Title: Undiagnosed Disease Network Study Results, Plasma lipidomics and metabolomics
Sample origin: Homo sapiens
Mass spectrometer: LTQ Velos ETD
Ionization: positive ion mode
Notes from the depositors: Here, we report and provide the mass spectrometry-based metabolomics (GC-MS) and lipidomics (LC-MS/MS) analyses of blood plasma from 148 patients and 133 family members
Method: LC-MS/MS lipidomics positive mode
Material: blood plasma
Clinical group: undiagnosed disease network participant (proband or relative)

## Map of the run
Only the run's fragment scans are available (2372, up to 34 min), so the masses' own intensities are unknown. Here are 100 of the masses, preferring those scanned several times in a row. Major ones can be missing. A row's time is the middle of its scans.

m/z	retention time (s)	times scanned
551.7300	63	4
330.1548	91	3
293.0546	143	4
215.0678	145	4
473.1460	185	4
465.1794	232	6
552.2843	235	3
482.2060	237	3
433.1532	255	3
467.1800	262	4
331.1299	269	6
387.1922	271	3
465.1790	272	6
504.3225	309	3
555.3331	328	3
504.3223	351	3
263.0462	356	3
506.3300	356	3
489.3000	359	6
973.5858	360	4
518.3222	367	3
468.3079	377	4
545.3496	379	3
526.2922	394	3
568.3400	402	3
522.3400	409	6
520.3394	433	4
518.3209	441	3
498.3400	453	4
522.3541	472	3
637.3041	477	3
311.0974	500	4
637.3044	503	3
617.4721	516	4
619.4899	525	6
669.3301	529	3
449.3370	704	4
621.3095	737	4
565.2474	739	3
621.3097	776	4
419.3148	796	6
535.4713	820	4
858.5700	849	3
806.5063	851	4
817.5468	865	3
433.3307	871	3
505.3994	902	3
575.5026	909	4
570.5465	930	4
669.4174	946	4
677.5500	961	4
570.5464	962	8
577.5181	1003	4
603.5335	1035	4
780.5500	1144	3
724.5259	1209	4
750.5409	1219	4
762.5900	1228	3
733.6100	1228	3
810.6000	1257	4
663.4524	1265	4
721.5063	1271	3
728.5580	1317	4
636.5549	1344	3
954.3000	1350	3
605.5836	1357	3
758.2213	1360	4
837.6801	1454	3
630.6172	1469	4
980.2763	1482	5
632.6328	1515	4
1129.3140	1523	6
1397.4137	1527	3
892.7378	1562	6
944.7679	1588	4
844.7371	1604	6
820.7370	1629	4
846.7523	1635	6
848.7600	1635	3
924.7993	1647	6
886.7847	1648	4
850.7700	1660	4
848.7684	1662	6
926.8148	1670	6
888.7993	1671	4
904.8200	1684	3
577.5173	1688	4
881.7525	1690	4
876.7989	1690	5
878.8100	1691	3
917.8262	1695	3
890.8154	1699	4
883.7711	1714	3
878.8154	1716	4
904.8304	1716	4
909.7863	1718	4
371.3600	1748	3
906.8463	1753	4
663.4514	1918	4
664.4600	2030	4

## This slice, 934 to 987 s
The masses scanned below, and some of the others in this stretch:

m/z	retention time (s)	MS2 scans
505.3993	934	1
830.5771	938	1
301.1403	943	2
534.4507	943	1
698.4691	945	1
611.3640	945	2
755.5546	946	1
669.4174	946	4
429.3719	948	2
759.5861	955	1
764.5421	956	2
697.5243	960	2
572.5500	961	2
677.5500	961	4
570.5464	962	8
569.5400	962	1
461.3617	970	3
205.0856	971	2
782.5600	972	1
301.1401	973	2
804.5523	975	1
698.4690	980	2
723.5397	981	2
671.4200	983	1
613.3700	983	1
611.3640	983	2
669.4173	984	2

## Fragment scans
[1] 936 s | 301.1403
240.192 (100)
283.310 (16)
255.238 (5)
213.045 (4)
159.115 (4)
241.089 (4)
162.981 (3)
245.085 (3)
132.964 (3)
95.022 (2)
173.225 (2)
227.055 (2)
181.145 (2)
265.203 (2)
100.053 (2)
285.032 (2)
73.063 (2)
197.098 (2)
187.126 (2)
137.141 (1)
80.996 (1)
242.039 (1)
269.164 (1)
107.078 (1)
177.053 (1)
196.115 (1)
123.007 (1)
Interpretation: Best ion formula, uncertain: C16H22NaO4+. This scan alone may not settle the call.

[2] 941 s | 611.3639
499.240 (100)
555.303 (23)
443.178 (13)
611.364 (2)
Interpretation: Neutral losses: C4H8 to 555.303. Assigned ions: 555.303 C36H44O3P+, 499.240 C32H36O3P+, 443.178 C28H28O3P+. Best ion formula, uncertain: C40H52O3P+. Likely class: Benzene and substituted derivatives.
Candidates for C40H51O3P [M+H]+, with the chance of each: CC(C)(C)c1ccc(OP(Oc2ccc(-c3ccccc3)cc2)Oc2ccc(C(C)(C)C)cc2C(C)(C)C)c(C(C)(C)C)c1 (in silico), p=0.10; none of these, p=0.90

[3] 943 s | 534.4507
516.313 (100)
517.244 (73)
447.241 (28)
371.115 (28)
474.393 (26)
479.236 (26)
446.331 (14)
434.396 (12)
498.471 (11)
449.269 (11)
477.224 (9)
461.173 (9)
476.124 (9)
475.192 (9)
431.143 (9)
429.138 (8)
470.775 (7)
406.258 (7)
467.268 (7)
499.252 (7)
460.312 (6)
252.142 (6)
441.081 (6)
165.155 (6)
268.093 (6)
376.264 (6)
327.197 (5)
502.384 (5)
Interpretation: Best ion formula, uncertain: C33H60NO4+. Much of the strong signal is not assigned to this ion.

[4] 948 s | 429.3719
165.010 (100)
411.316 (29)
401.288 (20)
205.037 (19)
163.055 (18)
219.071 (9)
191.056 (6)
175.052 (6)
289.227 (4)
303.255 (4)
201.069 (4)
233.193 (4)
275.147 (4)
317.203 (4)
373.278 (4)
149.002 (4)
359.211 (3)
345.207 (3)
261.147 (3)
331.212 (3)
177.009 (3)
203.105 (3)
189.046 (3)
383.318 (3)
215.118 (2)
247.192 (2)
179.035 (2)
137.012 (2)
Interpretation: Composition C29H49O2+; not identified further. This scan alone may not settle the call. Much of the strong signal is not assigned to this ion.

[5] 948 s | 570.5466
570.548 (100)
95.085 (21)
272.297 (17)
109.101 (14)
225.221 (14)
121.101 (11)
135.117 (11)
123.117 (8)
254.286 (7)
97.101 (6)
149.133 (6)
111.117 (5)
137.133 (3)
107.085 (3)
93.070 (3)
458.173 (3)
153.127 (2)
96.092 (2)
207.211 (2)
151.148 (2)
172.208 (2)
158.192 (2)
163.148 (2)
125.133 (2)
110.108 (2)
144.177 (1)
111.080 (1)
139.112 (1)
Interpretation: By mass alone: 135.117 C10H15+, 123.117 C9H15+, 121.101 C9H13+, 109.101 C8H13+, 95.085 C7H11+.

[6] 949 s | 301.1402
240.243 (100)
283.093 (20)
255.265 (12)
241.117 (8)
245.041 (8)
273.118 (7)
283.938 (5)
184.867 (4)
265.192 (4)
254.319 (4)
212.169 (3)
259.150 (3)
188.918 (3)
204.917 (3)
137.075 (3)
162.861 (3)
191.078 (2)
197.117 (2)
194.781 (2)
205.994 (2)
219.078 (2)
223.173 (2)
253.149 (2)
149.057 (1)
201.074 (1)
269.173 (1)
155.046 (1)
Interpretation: Best ion formula, uncertain: C16H22NaO4+. This scan alone may not settle the call.

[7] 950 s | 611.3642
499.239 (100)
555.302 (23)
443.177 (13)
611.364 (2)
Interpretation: Neutral losses: C4H8 to 555.302. Fragments: 555.302 C36H44O3P+, 499.239 C32H36O3P+, 443.177 C28H28O3P+. Best ion formula, uncertain: C40H52O3P+. Likely class: Benzene and substituted derivatives.
Candidates for C40H51O3P [M+H]+, with the chance of each: CC(C)(C)c1ccc(OP(Oc2ccc(-c3ccccc3)cc2)Oc2ccc(C(C)(C)C)cc2C(C)(C)C)c(C(C)(C)C)c1 (in silico), p=0.10; none of these, p=0.90

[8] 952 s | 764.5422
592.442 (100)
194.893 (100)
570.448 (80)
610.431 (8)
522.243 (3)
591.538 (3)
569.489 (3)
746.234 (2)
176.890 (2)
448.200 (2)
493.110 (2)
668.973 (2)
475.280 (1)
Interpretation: Best ion formula, uncertain: C40H79NO10P+. This scan alone may not settle the call.

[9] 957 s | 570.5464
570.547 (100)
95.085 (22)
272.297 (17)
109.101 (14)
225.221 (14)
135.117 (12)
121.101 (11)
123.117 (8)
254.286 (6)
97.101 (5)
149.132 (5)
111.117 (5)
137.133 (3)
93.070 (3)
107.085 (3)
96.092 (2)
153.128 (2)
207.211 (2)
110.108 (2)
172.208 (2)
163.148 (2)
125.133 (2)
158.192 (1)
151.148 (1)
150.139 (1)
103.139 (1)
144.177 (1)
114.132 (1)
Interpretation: By mass alone: 135.117 C10H15+, 123.117 C9H15+, 121.101 C9H13+, 109.101 C8H13+, 95.085 C7H11+.

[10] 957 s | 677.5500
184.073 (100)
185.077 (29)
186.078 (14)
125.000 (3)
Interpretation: Best ion formula, uncertain: C37H76N2O6P+. The selected precursor is its M+2 isotope peak.

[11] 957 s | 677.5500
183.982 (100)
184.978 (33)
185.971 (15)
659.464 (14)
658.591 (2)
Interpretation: Reads as inorganic or metal-containing ion.

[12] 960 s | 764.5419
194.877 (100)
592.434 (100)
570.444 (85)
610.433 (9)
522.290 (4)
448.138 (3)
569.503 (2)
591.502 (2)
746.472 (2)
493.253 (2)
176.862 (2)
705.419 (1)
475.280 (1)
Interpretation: Best ion formula, uncertain: C40H79NO10P+. This scan alone may not settle the call.

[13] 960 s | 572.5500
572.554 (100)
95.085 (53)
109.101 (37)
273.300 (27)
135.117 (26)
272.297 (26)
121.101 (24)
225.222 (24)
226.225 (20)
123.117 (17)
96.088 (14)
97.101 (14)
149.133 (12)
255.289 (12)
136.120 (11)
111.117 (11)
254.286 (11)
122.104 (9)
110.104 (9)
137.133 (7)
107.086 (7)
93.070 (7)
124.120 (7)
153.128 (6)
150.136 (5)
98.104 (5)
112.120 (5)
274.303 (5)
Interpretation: By mass alone: 135.117 C10H15+, 123.117 C9H15+, 121.101 C9H13+, 109.101 C8H13+, 95.085 C7H11+.

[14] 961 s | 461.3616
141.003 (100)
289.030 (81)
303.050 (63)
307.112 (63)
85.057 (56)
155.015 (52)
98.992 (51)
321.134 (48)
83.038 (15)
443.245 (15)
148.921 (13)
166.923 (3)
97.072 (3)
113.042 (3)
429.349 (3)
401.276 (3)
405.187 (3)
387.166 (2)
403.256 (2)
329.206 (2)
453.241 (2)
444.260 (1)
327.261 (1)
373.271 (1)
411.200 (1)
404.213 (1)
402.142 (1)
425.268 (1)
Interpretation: Composition C29H49O4+; not identified further. This scan alone may not settle the call. Much of the strong signal is not assigned to this ion.

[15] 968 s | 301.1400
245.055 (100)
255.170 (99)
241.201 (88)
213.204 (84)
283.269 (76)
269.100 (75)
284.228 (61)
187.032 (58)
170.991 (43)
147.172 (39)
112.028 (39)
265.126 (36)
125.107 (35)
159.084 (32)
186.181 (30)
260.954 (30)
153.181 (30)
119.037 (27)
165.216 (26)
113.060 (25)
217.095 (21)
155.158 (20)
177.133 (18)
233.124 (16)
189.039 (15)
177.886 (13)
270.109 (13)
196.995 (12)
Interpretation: Neutral losses: C6H8O6 to 125.107. By mass alone: 125.107 C7H13N2+, 113.060 C6H9O2+.

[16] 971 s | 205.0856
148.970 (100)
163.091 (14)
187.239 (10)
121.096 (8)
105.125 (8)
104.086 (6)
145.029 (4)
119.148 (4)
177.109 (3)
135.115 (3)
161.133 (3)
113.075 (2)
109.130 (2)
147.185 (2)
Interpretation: Best ion formula, uncertain: C12H13O3+. This scan alone may not settle the call. Much of the strong signal is not assigned to this ion.

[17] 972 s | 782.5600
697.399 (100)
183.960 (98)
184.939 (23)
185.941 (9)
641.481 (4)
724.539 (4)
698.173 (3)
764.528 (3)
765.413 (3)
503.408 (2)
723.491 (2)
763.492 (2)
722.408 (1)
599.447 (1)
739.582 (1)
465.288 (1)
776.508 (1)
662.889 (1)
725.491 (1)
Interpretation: Best ion formula, uncertain: C44H79NO8P+. The selected precursor is its M+2 isotope peak.

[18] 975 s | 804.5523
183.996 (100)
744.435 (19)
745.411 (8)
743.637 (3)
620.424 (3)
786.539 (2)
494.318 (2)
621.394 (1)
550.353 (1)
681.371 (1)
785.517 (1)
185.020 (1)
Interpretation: Best ion formula, uncertain: C46H79NO8P+. This scan alone may not settle the call.

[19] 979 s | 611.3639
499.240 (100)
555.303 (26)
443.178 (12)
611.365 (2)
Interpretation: Neutral losses: C4H8 to 555.303. Fragments: 555.303 C36H44O3P+, 499.240 C32H36O3P+, 443.178 C28H28O3P+. Best ion formula, uncertain: C40H52O3P+. Likely class: Benzene and substituted derivatives.
Candidates for C40H51O3P [M+H]+, with the chance of each: CC(C)(C)c1ccc(OP(Oc2ccc(-c3ccccc3)cc2)Oc2ccc(C(C)(C)C)cc2C(C)(C)C)c(C(C)(C)C)c1 (in silico), p=0.10; none of these, p=0.90

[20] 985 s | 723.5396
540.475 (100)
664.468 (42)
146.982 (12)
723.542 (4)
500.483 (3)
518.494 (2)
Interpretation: Neutral losses: C3H9N to 664.468. Fragment formulas: 664.468 C36H68NNaO6P+, 540.475 C34H63NNaO2+, 146.982 C2H5NaO4P+. Tentatively the lipid SM 34:2;O2 (C39H77N2O6P, [M+Na]+).

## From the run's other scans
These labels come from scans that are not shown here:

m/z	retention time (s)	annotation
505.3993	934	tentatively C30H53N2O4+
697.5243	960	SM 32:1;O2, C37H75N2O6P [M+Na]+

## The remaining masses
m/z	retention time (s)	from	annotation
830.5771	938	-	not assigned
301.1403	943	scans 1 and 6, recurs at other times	tentatively C16H22NaO4+ (perhaps background, or a peak's tail)
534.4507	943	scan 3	tentatively C33H60NO4+ (the spectrum may be mixed)
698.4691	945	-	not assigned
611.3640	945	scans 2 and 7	tentatively C40H52O3P+
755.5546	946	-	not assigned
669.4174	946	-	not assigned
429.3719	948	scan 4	probably C29H49O2+ (the spectrum may be mixed)
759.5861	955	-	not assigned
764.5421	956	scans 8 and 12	tentatively C40H79NO10P+
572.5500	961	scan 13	not assigned
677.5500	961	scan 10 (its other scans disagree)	perhaps an isotope peak of C37H76N2O6P+
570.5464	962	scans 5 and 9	not assigned
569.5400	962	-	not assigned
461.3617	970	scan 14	probably C29H49O4+ (the spectrum may be mixed)
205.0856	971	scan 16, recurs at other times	tentatively C12H13O3+ (the spectrum may be mixed) (perhaps background, or a peak's tail)
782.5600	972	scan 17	perhaps an isotope peak of C44H79NO8P+
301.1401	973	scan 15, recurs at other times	not assigned (perhaps background, or a peak's tail)
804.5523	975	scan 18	tentatively C46H79NO8P+
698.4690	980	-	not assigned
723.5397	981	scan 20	tentatively SM 34:2;O2, C39H77N2O6P [M+Na]+
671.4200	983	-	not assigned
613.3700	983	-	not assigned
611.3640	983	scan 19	tentatively C40H52O3P+
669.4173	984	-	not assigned